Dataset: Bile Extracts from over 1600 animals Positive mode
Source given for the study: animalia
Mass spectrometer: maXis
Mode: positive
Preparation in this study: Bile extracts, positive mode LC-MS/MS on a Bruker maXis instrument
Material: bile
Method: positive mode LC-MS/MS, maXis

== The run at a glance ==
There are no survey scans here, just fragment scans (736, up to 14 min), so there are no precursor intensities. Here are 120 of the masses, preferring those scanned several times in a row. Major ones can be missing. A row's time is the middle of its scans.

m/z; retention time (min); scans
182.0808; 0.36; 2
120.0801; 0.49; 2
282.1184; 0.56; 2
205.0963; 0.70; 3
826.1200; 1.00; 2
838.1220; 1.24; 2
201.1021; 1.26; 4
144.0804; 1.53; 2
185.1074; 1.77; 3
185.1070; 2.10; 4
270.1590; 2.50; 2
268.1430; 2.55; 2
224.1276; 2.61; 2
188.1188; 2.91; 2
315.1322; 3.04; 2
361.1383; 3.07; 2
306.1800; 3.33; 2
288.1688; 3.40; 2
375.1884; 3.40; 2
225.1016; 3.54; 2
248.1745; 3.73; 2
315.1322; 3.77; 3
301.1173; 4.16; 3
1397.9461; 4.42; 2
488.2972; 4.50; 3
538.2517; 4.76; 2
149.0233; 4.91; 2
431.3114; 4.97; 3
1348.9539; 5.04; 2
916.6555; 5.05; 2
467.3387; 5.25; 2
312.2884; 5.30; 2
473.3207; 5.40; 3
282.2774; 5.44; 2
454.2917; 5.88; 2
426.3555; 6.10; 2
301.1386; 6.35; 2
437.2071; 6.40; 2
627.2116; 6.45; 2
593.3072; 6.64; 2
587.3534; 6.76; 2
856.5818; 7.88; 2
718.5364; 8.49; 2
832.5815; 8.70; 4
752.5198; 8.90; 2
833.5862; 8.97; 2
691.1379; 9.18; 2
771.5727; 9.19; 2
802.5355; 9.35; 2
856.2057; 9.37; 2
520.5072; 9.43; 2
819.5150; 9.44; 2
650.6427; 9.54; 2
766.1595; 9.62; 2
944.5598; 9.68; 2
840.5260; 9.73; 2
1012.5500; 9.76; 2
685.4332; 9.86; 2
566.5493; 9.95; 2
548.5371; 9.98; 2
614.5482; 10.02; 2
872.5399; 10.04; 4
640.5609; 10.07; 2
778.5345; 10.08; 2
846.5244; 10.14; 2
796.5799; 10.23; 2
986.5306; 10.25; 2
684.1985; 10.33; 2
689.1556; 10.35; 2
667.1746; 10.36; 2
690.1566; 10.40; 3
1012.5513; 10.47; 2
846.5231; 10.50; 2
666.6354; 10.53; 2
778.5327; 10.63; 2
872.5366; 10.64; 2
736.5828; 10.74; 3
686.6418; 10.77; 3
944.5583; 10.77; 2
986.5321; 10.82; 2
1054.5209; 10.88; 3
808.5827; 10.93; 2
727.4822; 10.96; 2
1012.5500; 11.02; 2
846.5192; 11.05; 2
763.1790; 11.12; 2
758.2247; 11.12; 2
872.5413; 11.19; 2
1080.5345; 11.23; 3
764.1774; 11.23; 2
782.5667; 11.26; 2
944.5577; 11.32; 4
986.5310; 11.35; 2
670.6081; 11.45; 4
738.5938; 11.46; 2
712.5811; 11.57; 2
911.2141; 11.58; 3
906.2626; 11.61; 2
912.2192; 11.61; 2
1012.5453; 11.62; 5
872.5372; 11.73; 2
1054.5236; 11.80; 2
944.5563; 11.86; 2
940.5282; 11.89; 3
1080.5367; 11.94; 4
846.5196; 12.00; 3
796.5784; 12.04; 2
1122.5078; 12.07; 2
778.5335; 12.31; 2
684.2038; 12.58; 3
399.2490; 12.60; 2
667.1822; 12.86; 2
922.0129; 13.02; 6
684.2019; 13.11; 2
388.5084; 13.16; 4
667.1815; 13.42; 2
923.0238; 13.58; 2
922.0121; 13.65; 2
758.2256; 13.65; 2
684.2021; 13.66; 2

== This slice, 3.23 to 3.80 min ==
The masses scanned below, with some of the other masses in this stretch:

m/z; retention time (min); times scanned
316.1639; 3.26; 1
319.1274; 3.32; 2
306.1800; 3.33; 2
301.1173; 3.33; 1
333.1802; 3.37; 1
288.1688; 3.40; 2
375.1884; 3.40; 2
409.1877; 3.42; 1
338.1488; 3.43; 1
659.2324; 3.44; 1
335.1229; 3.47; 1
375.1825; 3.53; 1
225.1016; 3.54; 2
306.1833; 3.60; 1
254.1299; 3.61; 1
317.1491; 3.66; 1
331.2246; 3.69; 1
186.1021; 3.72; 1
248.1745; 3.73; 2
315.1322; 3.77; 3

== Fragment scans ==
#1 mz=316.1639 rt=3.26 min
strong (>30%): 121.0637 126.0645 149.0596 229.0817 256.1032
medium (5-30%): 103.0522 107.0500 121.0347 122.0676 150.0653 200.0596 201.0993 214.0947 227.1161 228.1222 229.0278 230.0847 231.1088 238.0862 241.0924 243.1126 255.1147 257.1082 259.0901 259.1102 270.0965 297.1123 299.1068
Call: Tentative composition C17H22N3O3+. A better scan would help confirm this.

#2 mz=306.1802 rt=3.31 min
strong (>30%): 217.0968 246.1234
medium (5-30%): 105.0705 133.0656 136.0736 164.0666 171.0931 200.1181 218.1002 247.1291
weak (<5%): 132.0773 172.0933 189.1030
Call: C16H24N3O3+; most likely C16H23N3O3 as [M+H]+. No structure assigned. Confidence 0.89.
Peaks:
  246.1234 C13H16N3O2+ loss of C3H8O
  217.0968 C12H13N2O2+ loss of C4H11NO
  200.1181 C12H14N3+
  189.1030 C11H13N2O+
  133.0656 C9H9O+
  105.0705 C8H9+

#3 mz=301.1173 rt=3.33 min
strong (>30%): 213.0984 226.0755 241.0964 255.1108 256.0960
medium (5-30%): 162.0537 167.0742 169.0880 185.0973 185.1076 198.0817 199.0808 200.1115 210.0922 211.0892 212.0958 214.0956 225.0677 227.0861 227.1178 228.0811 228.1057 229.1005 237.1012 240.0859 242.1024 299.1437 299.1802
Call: C16H17N2O4+; most likely C16H16N2O4 as [M+H]+. No structure assigned.

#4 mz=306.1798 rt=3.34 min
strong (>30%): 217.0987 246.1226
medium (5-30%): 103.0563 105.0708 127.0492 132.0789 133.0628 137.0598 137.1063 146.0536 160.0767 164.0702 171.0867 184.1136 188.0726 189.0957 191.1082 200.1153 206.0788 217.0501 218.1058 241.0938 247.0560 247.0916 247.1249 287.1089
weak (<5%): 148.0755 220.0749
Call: C16H24N3O3+; most likely C16H23N3O3 as [M+H]+. No structure assigned. A better scan would help confirm this. Confidence 0.85.
Peaks:
  246.1226 C13H16N3O2+ loss of C3H8O
  206.0788 C11H12NO3+
  164.0702 C9H10NO2+
  148.0755 C9H10NO+
  137.1063 C8H13N2+
  137.0598 C8H9O2+
  127.0492 C5H7N2O2+
  105.0708 C8H9+

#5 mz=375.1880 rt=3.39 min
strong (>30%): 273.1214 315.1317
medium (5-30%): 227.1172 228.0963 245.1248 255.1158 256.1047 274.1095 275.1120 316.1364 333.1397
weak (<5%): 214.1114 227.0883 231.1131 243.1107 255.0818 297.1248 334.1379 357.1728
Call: Composition C20H27N2O5+; not identified further. Confidence 0.92.
Peaks:
  315.1317 C17H19N2O4+ loss of C3H8O
  273.1214 C15H17N2O3+
  243.1107 C14H15N2O2+
  227.1172 C14H15N2O+

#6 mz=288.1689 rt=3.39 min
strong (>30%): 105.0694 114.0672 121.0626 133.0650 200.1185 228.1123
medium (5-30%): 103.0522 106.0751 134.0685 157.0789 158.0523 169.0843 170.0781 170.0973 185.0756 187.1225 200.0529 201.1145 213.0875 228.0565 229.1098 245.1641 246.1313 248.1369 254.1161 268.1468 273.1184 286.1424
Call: Tentative composition C16H22N3O2+. Another ion of the same compound would help confirm this. Confidence 0.86.
Peaks:
  248.1369 C13H18N3O2+ loss of C3H4
  245.1641 C15H21N2O+ loss of HNCO
  228.1123 C13H14N3O+ loss of C3H8O
  200.1185 C12H14N3+ loss of C4H8O2
  187.1225 C12H15N2+
  170.0973 C12H12N+
  133.0650 C9H9O+
  105.0694 C8H9+

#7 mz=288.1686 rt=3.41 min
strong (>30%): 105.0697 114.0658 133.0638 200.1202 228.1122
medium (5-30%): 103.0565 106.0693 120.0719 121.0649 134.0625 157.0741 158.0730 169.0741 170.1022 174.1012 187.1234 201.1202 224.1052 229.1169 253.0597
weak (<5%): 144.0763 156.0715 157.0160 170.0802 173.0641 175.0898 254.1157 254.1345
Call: Low-mass fragments fit 105.0697 C8H9+. Formula candidates: C16H22N3O2+ 0.14.

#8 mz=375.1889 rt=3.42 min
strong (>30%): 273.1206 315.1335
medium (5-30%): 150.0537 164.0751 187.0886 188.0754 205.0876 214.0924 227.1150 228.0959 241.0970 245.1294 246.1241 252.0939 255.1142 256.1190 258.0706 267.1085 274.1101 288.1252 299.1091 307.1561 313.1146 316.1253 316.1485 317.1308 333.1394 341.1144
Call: Tentative composition C20H27N2O5+. A better scan would help confirm this. Confidence 0.90.
Peaks:
  315.1335 C17H19N2O4+ loss of C3H8O
  313.1146 C17H17N2O4+
  273.1206 C15H17N2O3+
  256.1190 C12H18NO5+
  255.1142 C15H15N2O2+
  245.1294 C14H17N2O2+
  241.0970 C14H13N2O2+
  150.0537 C8H8NO2+

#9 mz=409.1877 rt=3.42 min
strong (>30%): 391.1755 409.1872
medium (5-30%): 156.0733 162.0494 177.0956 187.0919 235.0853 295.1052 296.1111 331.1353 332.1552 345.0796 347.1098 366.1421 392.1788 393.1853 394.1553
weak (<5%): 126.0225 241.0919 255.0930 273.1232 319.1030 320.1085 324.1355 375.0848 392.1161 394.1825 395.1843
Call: C22H25N4O4+; most likely C22H24N4O4 as [M+H]+. No structure assigned. A better scan would help confirm this. Confidence 0.79.
Peaks:
  409.1872 precursor
  391.1755 C22H23N4O3+ loss of H2O
  366.1421 C20H20N3O4+ loss of C2H5N
  347.1098 C19H15N4O3+
  295.1052 C17H15N2O3+
  273.1232 C15H17N2O3+
  241.0919 C9H13N4O4+
  235.0853 C15H11N2O+
  162.0494 C4H8N3O4+

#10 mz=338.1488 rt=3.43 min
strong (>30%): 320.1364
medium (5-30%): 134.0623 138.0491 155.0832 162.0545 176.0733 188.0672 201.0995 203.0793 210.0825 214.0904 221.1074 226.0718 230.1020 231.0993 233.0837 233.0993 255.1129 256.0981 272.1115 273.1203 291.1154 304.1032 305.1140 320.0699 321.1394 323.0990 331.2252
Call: Tentative composition C19H20N3O3+. Confidence 0.54.
Peaks:
  320.1364 C19H18N3O2+ loss of H2O
  273.1203 C15H17N2O3+ loss of C4H3N
  255.1129 C15H15N2O2+ loss of C4H5NO
  221.1074 C15H13N2+
  203.0793 C11H11N2O2+
  162.0545 C9H8NO2+

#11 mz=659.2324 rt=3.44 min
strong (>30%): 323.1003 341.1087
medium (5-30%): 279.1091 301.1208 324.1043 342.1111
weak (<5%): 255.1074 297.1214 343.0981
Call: Tentative composition C32H36N4NaO10+. Confidence 0.54.

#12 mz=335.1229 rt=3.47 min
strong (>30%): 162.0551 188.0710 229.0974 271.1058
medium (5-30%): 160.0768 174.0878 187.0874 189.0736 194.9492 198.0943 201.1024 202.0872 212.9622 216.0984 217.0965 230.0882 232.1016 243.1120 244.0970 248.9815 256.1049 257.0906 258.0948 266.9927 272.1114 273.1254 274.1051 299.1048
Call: Tentative composition C16H19N2O6+. Confidence 0.52.
Peaks:
  274.1051 C15H16NO4+ loss of CH3NO2
  271.1058 C15H15N2O3+ loss of CH2O2 + H2O
  257.0906 C14H13N2O3+ loss of C2H6O3
  244.0970 C14H14NO3+ loss of C2H5NO3
  243.1120 C14H15N2O2+ loss of C2H4O4
  229.0974 C13H13N2O2+
  217.0965 C12H13N2O2+
  202.0872 C12H12NO2+
  201.1024 C12H13N2O+
  188.0710 C11H10NO2+
  187.0874 C11H11N2O+
  162.0551 C9H8NO2+

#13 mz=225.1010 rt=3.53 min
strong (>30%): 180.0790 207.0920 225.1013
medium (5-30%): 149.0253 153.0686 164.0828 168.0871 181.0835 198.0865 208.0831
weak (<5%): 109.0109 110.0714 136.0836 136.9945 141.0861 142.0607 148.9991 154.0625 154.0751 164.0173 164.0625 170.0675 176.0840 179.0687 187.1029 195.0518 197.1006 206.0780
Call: Tentative composition C14H13N2O+. Confidence 0.79.
Peaks:
  225.1013 precursor
  207.0920 C14H11N2+ loss of H2O
  180.0790 C13H10N+ loss of CH3NO
  153.0686 C12H9+ loss of C2H4N2O

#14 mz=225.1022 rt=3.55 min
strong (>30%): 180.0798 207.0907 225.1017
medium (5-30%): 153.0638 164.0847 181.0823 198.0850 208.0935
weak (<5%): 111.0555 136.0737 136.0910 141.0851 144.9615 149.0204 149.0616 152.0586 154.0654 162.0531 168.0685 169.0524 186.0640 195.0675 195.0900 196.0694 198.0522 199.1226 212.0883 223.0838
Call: Tentative composition C14H13N2O+. Confidence 0.83.
Peaks:
  225.1017 precursor
  207.0907 C14H11N2+ loss of H2O
  195.0900 C13H11N2+ loss of CH2O
  180.0798 C13H10N+ loss of CH3NO
  111.0555 C5H7N2O+

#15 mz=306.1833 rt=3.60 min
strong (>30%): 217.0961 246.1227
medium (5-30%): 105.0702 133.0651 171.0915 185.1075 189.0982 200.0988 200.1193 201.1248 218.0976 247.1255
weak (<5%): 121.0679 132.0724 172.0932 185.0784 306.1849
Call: Tentative composition C16H24N3O3+. A better scan would help confirm this. Confidence 0.78.
Peaks:
  246.1227 C13H16N3O2+ loss of C3H8O
  217.0961 C12H13N2O2+ loss of C4H11NO
  185.1075 C12H13N2+
  171.0915 C11H11N2+
  133.0651 C9H9O+
  105.0702 C8H9+

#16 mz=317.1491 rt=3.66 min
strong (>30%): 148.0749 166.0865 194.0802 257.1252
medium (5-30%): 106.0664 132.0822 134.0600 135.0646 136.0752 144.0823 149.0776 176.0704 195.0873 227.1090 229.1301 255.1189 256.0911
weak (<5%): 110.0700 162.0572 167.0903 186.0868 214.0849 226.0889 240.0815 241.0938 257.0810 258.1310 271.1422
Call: C17H21N2O4+; most likely C17H20N2O4 as [M+H]+. No structure assigned. Confidence 0.83.
Peaks:
  194.0802 C10H12NO3+
  176.0704 C10H10NO2+
  166.0865 C9H12NO2+
  148.0749 C9H10NO+
  136.0752 C8H10NO+
  134.0600 C8H8NO+
Possible structures for C17H20N2O4 [M+H]+ (probability):
  0.13 Cc1c(C=O)[nH]c(Cc2[nH]c(C=O)c(C)c2CCC(=O)O)c1C (in silico)
  0.03 Cc1c(C=O)[nH]c(Cc2[nH]c(C=O)c(CCC(=O)O)c2C)c1C (in silico)
  0.84 not listed

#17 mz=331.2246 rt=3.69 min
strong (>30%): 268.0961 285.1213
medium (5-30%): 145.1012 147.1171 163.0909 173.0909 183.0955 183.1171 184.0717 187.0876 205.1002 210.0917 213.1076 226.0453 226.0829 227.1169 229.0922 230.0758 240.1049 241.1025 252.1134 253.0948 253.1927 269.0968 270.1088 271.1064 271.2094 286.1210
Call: Tentative composition C21H31O3+. A better scan would help confirm this. Some main peaks are unassigned, so the spectrum may be mixed.

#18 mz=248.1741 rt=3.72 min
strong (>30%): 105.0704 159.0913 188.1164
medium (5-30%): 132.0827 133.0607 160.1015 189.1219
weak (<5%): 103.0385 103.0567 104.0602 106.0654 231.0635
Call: Low-mass fragments fit 105.0704 C8H9+. Formula candidates: C14H22N3O+ 0.09.

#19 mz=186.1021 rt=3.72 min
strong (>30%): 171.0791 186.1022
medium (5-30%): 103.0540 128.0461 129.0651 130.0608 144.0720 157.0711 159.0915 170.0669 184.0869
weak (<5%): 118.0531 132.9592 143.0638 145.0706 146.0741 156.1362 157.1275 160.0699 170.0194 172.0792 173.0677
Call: Tentative composition C11H12N3+. Another ion of the same compound would help confirm this. Confidence 0.52.
Peaks:
  186.1022 precursor
  159.0915 C10H11N2+ loss of HCN
  103.0540 C8H7+ loss of C3H5N3

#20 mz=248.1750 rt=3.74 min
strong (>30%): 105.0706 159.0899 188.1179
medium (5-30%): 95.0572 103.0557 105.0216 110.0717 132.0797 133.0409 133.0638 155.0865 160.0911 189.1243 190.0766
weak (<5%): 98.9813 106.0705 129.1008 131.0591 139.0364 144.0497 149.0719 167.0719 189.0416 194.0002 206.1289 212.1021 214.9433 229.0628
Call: Formula candidates: C14H22N3O+ 0.60. If right, neutral C14H21N3O, [M+H]+. Under C14H22N3O+: assigned product ions: 206.1289 C11H16N3O+, 188.1179 C11H14N3+, 159.0899 C10H11N2+, 133.0638 C9H9O+, 132.0797 C9H10N+, 131.0591 C8H7N2+, 129.1008 C6H13N2O+, 110.0717 C5H8N3+, 105.0706 C8H9+.

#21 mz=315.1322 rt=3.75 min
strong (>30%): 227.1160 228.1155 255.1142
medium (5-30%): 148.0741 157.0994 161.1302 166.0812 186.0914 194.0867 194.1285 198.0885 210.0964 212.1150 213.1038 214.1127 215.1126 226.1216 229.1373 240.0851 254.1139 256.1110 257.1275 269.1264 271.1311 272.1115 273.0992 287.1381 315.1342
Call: C17H19N2O4+; most likely C17H18N2O4 as [M+H]+. No structure assigned. Confidence 0.84.
Peaks:
  315.1342 precursor
  287.1381 C16H19N2O3+ loss of CO
  269.1264 C16H17N2O2+ loss of CH2O2
  257.1275 C15H17N2O2+ loss of C2H2O2
  255.1142 C15H15N2O2+ loss of C2H4O2
  227.1160 C14H15N2O+ loss of C3H4O3
  226.1216 C15H16NO+ loss of C2H3NO3
  186.0914 C12H12NO+
  157.0994 C12H13+
  148.0741 C9H10NO+

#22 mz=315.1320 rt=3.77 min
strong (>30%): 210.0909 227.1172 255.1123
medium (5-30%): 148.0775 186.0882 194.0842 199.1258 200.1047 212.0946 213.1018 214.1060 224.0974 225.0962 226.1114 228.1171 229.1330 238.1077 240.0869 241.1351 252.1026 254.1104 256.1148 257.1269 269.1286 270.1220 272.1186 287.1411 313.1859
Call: C17H19N2O4+; most likely C17H18N2O4 as [M+H]+. No structure assigned. Confidence 0.88.
Peaks:
  269.1286 C16H17N2O2+ loss of CH2O2
  257.1269 C15H17N2O2+ loss of C2H2O2
  255.1123 C15H15N2O2+ loss of C2H4O2
  252.1026 C16H14NO2+ loss of CH5NO2
  238.1077 C12H16NO4+ loss of C5H3N
  229.1330 C14H17N2O+ loss of C3H2O3
  227.1172 C14H15N2O+ loss of C3H4O3
  213.1018 C13H13N2O+
  210.0909 C14H12NO+
  200.1047 C13H14NO+

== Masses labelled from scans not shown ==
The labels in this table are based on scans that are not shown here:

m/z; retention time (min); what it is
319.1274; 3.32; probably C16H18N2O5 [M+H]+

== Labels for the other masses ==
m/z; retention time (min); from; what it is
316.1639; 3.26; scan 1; tentatively C17H22N3O3+
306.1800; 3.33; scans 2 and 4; probably C16H23N3O3 [M+H]+
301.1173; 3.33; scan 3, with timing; probably [M+H-H2O]+ of the molecule that gives 319.1274 (C16H18N2O5)
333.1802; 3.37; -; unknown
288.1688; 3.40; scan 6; tentatively C16H22N3O2+
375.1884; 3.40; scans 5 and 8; C20H27N2O5+
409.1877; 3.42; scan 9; probably C22H24N4O4 [M+H]+
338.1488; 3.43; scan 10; tentatively C19H20N3O3+
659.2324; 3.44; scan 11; tentatively C32H36N4NaO10+
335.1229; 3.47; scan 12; tentatively C16H19N2O6+
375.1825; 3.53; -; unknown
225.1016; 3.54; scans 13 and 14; tentatively C14H13N2O+
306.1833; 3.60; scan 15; tentatively C16H24N3O3+
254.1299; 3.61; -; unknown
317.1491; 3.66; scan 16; probably C17H20N2O4 [M+H]+
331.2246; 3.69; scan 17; tentatively C21H31O3+ (the spectrum may be mixed)
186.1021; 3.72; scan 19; tentatively C11H12N3+
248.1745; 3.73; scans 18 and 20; unknown
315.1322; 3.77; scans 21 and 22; probably C17H18N2O4 [M+H]+

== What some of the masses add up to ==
- At 3.32 min, 2 masses probably come from one molecule, C16H18N2O5: 319.1274 [M+H]+ and 301.1173 [M+H-H2O]+.